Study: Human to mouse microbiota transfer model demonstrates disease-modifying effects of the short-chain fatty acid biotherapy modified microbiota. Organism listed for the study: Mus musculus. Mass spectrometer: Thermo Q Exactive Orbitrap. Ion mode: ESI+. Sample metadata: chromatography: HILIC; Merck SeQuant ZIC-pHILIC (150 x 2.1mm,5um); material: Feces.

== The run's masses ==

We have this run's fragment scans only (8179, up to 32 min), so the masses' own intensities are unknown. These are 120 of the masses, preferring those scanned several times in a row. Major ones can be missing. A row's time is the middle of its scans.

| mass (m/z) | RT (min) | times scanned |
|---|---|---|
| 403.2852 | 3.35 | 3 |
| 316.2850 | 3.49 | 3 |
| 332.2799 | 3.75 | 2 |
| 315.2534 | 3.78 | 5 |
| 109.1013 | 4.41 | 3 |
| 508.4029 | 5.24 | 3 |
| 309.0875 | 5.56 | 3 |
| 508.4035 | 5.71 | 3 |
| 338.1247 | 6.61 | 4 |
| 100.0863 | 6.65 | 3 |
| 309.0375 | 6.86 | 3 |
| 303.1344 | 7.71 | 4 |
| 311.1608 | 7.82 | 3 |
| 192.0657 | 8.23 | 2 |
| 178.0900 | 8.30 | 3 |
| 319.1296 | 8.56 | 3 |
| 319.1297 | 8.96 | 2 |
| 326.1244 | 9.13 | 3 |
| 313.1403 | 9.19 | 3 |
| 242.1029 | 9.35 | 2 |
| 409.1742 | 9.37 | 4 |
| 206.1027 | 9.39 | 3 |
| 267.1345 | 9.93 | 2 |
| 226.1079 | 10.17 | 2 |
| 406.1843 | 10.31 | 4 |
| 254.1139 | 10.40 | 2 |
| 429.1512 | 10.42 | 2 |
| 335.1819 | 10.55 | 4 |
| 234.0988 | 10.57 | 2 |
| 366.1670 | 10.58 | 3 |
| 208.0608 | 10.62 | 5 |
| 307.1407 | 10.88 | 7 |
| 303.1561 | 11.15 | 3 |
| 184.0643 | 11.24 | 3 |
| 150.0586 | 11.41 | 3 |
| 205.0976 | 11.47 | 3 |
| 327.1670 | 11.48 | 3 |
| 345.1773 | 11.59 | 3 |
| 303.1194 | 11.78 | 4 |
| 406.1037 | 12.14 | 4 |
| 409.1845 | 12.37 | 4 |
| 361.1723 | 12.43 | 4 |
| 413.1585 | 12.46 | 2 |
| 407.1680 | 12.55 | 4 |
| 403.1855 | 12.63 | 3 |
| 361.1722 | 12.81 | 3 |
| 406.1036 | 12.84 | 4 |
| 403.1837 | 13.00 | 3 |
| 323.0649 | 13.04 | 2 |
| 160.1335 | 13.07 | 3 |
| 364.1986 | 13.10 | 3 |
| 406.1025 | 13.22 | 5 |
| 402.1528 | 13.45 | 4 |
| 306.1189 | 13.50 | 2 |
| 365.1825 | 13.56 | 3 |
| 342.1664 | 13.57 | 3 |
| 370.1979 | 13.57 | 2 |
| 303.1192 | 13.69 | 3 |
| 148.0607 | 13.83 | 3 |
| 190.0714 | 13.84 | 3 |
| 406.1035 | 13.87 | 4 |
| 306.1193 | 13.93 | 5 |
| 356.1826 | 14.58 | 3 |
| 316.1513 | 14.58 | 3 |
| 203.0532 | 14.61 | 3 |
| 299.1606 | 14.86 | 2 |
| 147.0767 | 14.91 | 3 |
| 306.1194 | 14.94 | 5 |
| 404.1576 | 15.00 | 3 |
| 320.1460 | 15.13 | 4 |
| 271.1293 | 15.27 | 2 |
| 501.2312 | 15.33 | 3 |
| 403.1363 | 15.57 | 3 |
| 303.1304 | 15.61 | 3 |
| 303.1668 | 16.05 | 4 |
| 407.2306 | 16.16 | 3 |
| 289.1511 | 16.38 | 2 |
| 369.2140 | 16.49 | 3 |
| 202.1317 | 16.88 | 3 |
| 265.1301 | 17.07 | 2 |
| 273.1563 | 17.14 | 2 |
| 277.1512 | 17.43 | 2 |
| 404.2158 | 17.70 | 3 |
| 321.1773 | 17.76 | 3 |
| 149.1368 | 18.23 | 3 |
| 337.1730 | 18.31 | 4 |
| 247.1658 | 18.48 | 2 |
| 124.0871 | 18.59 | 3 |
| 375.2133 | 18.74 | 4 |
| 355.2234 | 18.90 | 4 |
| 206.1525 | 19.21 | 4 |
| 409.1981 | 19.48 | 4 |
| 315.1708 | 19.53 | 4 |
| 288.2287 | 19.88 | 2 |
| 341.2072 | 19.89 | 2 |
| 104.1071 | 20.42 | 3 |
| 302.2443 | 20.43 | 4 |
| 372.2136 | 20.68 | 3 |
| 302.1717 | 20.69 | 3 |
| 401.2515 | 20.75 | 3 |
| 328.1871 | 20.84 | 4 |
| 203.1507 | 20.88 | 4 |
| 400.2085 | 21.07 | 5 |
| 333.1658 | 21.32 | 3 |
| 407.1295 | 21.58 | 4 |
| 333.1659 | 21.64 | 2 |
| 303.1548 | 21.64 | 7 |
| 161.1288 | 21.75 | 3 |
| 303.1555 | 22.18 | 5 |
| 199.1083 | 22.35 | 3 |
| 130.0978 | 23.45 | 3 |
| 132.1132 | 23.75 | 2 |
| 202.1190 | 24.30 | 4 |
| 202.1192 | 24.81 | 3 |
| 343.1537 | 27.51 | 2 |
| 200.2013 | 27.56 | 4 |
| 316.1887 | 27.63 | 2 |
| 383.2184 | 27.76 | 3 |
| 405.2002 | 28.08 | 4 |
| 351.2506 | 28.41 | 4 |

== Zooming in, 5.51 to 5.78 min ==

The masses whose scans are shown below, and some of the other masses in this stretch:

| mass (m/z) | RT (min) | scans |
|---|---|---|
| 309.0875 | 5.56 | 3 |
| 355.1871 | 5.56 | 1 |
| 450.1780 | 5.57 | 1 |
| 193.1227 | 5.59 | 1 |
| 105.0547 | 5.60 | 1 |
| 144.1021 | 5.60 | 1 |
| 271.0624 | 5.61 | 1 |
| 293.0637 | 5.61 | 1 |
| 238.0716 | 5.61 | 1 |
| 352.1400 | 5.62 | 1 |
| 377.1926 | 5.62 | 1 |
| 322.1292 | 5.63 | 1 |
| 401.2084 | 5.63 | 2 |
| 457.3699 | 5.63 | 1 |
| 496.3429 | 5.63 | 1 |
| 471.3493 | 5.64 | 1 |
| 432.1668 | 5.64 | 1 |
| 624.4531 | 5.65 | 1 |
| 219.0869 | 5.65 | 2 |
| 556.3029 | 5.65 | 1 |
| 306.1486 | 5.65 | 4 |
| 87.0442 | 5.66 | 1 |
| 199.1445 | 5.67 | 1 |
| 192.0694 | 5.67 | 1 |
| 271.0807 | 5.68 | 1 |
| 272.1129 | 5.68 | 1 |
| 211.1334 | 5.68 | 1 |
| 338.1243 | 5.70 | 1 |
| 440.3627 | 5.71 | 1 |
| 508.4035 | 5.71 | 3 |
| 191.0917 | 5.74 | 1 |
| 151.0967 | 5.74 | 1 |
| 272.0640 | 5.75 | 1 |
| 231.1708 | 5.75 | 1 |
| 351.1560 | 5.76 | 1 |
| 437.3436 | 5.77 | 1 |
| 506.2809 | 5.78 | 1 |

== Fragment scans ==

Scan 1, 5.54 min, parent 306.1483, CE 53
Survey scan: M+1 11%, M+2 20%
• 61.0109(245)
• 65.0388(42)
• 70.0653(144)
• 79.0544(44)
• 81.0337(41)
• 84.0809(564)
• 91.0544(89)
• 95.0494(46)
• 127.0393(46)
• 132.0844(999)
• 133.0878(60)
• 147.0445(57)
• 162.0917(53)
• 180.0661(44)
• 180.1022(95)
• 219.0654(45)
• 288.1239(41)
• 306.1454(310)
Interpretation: Best ion formula, uncertain: C12H24N3O4S+. (p = 0.56)

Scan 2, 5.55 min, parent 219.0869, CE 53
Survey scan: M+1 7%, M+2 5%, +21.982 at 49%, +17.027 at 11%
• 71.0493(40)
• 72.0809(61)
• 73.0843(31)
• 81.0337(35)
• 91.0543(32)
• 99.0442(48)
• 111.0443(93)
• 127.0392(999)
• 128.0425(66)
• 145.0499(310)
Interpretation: Likely formula C9H14O6 ([M+H]+, ion C9H15O6+). (p = 0.76)

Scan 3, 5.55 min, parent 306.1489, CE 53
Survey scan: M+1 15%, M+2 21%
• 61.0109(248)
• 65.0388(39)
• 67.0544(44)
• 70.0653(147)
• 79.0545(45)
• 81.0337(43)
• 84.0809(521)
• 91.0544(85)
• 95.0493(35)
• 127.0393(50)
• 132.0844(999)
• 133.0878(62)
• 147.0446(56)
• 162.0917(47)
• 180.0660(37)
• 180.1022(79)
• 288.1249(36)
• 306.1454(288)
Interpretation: Best ion formula, uncertain: C12H24N3O4S+. (p = 0.56)

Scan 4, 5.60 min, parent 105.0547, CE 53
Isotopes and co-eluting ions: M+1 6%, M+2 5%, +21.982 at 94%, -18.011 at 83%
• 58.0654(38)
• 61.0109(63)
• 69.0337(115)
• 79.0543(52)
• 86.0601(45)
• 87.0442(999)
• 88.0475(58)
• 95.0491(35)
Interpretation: Precursor loses H2O to 87.0442, 2 H2O to 69.0337. Likely formula C4H8O3 ([M+H]+, ion C4H9O3+). (p = 0.72).
Possible structures for C4H8O3 [M+H]+ (probability): 4-Hydroxybutyric acid, O=C(O)CCCO: 0.11 | something else: 0.89

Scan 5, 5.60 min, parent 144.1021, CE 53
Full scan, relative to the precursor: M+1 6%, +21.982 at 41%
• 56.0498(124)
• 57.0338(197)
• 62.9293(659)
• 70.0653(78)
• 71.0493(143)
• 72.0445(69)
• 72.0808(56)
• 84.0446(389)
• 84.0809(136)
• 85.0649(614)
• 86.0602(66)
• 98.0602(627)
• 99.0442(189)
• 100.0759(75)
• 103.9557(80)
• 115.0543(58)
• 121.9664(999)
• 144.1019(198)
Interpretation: Precursor loses C2H7N to 99.0442, C2H6O to 98.0602, C2H4O2 to 84.0809. Ion formula C7H14NO2+; adduct and structure open. (p = 0.97)

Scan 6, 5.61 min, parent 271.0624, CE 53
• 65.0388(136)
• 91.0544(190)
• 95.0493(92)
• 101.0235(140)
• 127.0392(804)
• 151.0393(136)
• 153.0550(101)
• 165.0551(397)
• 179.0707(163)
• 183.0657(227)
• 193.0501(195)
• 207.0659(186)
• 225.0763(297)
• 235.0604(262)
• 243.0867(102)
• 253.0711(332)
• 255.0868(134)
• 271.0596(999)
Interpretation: By mass alone: 153.0550 C8H9O3+, 127.0392 C6H7O3+, 101.0235 C4H5O3+, 91.0544 C7H7+, 65.0388 C5H5+. Possible markers: 91.0544 (benzyl or tropylium). The spectrum may be mixed.

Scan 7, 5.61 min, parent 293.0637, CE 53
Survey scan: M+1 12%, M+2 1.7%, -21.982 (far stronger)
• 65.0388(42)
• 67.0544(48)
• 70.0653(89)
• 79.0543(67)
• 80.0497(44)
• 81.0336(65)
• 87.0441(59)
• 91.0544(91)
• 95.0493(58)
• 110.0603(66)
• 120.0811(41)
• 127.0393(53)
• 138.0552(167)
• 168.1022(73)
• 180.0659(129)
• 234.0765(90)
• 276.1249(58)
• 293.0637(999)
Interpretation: By mass alone: 138.0552 C7H8NO2+, 110.0603 C6H8NO+, 91.0544 C7H7+, 79.0543 C6H7+, 70.0653 C4H8N+. Possible markers: 91.0544 (benzyl or tropylium), 70.0653 (proline immonium).

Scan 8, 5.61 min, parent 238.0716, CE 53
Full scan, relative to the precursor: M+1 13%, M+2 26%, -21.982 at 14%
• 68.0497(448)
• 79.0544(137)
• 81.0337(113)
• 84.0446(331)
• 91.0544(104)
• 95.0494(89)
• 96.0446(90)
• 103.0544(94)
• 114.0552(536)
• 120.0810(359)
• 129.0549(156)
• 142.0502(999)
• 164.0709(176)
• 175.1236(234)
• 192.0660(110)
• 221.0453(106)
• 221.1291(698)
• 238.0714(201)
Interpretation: Precursor loses NH3 to 221.0453, CH2O2 to 192.0660, C2H2O3 to 164.0709. [M+H]+ of C11H11NO5; a weak lead is O=C(CN1C(=O)CCC1C(=O)O)c1ccco1 or something close to it. (p = 0.50).
Possible structures for C11H11NO5 [M+H]+ (probability): O=C(CN1C(=O)CCC1C(=O)O)c1ccco1: 0.35 | C#CCC(C(=O)O)N1C(=O)C2CCC(O2)C1=O: 0.04 | N-(carboxycarbonyl)-phenylalanine, O=C(O)C(=O)NC(Cc1ccccc1)C(=O)O: 0.03 | something else: 0.58

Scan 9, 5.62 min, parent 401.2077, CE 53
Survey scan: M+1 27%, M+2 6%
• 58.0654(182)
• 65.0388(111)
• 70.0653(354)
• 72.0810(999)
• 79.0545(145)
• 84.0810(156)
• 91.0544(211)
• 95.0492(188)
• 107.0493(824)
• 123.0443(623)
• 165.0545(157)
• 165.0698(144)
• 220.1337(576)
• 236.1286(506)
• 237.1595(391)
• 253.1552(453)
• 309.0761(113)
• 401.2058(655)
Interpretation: Likely formula C22H28N2O5 ([M+H]+, ion C22H29N2O5+). (p = 0.93). Class: Phenols.
Possible structures for C22H28N2O5 [M+H]+ (probability): O=C(CCc1ccc(O)cc1)NCCCCNC(=O)CCc1ccc(O)c(O)c1 (in silico): 0.22 | something else: 0.78

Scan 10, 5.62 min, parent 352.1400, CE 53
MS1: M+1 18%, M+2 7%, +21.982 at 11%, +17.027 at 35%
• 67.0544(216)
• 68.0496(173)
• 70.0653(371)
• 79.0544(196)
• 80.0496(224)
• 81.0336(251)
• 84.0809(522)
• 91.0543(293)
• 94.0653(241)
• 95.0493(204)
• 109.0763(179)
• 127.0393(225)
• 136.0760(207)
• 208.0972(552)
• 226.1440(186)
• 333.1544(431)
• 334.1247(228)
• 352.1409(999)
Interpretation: By mass alone: 94.0653 C6H8N+, 91.0543 C7H7+, 84.0809 C5H10N+, 81.0336 C5H5O+, 70.0653 C4H8N+. Possible markers: 91.0543 (benzyl or tropylium), 84.0809 (lysine or pipecolate immonium), 70.0653 (proline immonium).

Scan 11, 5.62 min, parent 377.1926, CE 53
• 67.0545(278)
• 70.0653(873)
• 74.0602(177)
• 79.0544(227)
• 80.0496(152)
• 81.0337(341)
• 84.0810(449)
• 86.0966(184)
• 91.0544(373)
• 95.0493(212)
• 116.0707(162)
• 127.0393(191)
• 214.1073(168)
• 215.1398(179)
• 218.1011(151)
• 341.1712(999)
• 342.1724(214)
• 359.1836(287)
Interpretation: Precursor loses 2 H2O to 341.1712. Best ion formula, uncertain: C16H29N2O8+. This spectrum alone may not be enough to confirm it. (p = 0.82) The spectrum may be mixed.

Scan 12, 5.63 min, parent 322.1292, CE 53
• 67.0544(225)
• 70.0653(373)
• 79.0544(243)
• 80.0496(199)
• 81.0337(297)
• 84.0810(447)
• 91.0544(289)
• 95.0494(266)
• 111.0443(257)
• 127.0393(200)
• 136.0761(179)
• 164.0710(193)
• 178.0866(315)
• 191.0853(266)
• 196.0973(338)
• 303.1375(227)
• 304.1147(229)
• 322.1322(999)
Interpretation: By mass alone: 95.0494 C6H7O+, 91.0544 C7H7+, 84.0810 C5H10N+, 81.0337 C5H5O+, 70.0653 C4H8N+. Possible markers: 91.0544 (benzyl or tropylium), 84.0810 (lysine or pipecolate immonium), 70.0653 (proline immonium). Formula candidates: C16H20NO6+ 0.95. Top candidate: [M+H]+ of C16H19NO6. The spectrum may be mixed.

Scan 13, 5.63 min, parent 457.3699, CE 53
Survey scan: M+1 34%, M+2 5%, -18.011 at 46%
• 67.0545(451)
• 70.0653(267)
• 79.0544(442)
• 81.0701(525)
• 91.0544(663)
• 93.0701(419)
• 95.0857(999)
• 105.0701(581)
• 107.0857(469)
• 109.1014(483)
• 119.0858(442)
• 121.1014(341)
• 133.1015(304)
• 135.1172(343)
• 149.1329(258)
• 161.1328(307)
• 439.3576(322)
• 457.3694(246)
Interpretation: By mass alone: 109.1014 C8H13+, 105.0701 C8H9+, 95.0857 C7H11+, 91.0544 C7H7+, 81.0701 C6H9+. Possible markers: 91.0544 (benzyl or tropylium).

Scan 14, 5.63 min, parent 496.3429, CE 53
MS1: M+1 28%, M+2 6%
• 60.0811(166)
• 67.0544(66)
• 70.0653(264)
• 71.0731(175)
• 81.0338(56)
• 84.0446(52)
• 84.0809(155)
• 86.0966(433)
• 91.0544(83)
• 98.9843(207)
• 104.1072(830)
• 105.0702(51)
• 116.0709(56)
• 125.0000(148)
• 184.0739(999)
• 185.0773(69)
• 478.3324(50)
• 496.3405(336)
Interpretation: Ion formula C24H51NO7P+; adduct and structure open. (p = 1.00) Class: Glycerophospholipids.

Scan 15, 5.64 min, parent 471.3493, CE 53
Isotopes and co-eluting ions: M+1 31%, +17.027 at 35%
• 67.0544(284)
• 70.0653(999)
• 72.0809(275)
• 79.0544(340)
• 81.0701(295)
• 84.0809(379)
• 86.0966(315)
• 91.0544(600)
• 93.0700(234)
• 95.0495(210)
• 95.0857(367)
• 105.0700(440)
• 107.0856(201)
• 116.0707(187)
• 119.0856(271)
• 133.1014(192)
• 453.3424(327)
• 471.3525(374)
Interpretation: By mass alone: 105.0700 C8H9+, 95.0857 C7H11+, 91.0544 C7H7+, 84.0809 C5H10N+, 70.0653 C4H8N+. Possible markers: 91.0544 (benzyl or tropylium), 84.0809 (lysine or pipecolate immonium), 70.0653 (proline immonium).

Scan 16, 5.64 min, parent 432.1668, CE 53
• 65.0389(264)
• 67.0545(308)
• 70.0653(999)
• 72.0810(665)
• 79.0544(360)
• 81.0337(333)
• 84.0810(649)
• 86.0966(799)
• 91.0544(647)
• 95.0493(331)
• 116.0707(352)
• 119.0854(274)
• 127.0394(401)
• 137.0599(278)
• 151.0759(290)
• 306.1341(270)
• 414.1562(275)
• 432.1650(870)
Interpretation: By mass alone: 91.0544 C7H7+, 86.0966 C5H12N+, 84.0810 C5H10N+, 72.0810 C4H10N+, 70.0653 C4H8N+. Possible markers: 91.0544 (benzyl or tropylium), 86.0966 (leucine or isoleucine immonium), 84.0810 (lysine or pipecolate immonium). The spectrum may be mixed.

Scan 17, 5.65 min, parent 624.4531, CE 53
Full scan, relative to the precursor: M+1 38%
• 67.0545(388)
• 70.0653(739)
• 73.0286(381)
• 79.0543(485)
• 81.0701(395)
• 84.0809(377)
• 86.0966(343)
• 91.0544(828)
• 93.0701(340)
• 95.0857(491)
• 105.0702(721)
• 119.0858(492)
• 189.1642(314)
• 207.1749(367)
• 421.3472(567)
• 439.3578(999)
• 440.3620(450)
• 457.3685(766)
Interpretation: By mass alone: 119.0858 C9H11+, 105.0702 C8H9+, 95.0857 C7H11+, 91.0544 C7H7+, 70.0653 C4H8N+. Possible markers: 91.0544 (benzyl or tropylium), 70.0653 (proline immonium).

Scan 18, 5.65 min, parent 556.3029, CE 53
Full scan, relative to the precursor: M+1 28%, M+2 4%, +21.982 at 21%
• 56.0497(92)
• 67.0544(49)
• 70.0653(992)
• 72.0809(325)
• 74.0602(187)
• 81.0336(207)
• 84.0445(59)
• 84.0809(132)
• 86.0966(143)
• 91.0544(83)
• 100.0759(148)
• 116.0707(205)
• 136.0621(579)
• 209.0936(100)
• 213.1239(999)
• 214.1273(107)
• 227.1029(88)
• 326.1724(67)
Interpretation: By mass alone: 136.0621 C5H6N5+, 116.0707 C5H10NO2+, 81.0336 C5H5O+, 72.0809 C4H10N+, 70.0653 C4H8N+. Possible markers: 136.0621 (protonated adenine), 70.0653 (proline immonium).

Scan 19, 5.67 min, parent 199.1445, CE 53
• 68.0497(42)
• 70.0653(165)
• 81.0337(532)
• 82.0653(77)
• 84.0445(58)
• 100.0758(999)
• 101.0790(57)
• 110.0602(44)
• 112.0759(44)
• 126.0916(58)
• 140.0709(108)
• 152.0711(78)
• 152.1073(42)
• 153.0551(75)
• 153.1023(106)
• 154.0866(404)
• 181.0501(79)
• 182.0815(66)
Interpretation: Ion formula C10H19N2O2+; adduct and structure open. (p = 1.00)

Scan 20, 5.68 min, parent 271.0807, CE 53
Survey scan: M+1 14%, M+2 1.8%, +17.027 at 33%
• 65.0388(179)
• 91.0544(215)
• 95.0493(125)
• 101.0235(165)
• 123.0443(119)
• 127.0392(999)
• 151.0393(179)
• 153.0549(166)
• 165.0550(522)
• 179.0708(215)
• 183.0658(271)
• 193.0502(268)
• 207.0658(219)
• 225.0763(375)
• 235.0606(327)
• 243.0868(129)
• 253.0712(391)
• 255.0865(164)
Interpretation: Likely formula C12H14O7 ([M+H]+, ion C12H15O7+). (p = 0.72)

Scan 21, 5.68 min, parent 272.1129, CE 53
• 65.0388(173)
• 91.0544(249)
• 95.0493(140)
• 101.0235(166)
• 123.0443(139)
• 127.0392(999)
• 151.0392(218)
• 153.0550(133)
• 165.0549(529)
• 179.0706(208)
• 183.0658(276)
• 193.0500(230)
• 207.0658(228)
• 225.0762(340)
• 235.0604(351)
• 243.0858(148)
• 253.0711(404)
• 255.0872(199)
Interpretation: By mass alone: 127.0392 C6H7O3+, 101.0235 C4H5O3+, 95.0493 C6H7O+, 91.0544 C7H7+, 65.0388 C5H5+. Possible markers: 91.0544 (benzyl or tropylium). Formula candidates: C12H18NO6+ 0.87. The spectrum may be mixed.

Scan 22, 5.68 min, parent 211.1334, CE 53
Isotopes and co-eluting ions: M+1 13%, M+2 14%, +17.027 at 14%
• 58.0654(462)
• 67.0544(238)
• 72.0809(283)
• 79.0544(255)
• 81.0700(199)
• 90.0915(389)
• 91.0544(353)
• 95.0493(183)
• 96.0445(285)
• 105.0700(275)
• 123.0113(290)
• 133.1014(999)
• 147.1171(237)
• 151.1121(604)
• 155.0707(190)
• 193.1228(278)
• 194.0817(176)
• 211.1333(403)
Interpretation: Precursor loses H2O to 193.1228, C4H8 to 155.0707, C2H4O2 to 151.1121, CH2O2 + H2O to 147.1171. By mass alone: 151.1121 C10H15O+, 133.1014 C10H13+, 91.0544 C7H7+, 90.0915 C4H12NO+, 58.0654 C3H8N+. Possible markers: 91.0544 (benzyl or tropylium).

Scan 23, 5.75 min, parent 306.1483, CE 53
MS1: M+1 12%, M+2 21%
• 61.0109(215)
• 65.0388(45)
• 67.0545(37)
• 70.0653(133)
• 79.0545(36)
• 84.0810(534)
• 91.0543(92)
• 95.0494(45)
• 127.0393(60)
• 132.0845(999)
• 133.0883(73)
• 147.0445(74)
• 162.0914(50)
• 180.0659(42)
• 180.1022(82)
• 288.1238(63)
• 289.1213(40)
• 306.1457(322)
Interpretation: Best ion formula, uncertain: C12H24N3O4S+. (p = 0.56)

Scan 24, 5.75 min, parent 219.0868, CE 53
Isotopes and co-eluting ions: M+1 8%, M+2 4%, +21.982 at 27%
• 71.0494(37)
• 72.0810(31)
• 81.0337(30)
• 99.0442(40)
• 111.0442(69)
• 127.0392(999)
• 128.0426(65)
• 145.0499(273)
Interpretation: Likely formula C9H14O6 ([M+H]+, ion C9H15O6+). (p = 0.77)

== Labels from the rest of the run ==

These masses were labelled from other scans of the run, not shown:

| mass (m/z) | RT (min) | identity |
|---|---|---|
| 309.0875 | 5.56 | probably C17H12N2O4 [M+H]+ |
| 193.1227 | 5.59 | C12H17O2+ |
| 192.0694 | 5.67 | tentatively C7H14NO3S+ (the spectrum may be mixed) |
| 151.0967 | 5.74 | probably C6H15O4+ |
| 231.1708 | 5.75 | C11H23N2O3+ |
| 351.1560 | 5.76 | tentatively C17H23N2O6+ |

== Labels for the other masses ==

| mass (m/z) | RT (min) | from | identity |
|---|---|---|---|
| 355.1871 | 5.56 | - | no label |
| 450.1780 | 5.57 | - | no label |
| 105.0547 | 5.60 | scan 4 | probably C4H8O3 [M+H]+ |
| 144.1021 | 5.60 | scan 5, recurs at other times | C7H14NO2+ (perhaps background, or a peak's tail) |
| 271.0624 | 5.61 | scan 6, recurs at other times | no label (perhaps background, or a peak's tail) |
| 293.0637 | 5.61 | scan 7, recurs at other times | no label (perhaps background, or a peak's tail) |
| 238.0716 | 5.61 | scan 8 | tentatively O=C(CN1C(=O)CCC1C(=O)O)c1ccco1 or an isomer, C11H11NO5 [M+H]+ |
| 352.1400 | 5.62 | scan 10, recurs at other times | no label (perhaps background, or a peak's tail) |
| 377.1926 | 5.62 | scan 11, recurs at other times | tentatively C16H29N2O8+ (the spectrum may be mixed) (perhaps background, or a peak's tail) |
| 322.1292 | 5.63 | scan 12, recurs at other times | no label (perhaps background, or a peak's tail) |
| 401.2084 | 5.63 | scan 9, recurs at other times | probably C22H28N2O5 [M+H]+ (perhaps background, or a peak's tail) |
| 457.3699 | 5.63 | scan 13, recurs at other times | no label (perhaps background, or a peak's tail) |
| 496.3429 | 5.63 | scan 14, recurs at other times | C24H51NO7P+ (perhaps background, or a peak's tail) |
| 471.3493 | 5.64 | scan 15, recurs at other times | no label (perhaps background, or a peak's tail) |
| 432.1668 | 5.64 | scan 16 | no label |
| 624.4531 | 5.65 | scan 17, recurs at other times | no label (perhaps background, or a peak's tail) |
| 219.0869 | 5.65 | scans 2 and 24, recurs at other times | probably C9H14O6 [M+H]+ (perhaps background, or a peak's tail) |
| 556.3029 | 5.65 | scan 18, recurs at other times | no label (perhaps background, or a peak's tail) |
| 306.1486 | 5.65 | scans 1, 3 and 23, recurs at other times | tentatively C12H24N3O4S+ (perhaps background, or a peak's tail) |
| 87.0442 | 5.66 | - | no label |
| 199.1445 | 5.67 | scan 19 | C10H19N2O2+ |
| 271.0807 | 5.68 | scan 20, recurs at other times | probably C12H14O7 [M+H]+ (perhaps background, or a peak's tail) |
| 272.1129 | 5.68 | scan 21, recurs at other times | no label (perhaps background, or a peak's tail) |
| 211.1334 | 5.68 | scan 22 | no label |
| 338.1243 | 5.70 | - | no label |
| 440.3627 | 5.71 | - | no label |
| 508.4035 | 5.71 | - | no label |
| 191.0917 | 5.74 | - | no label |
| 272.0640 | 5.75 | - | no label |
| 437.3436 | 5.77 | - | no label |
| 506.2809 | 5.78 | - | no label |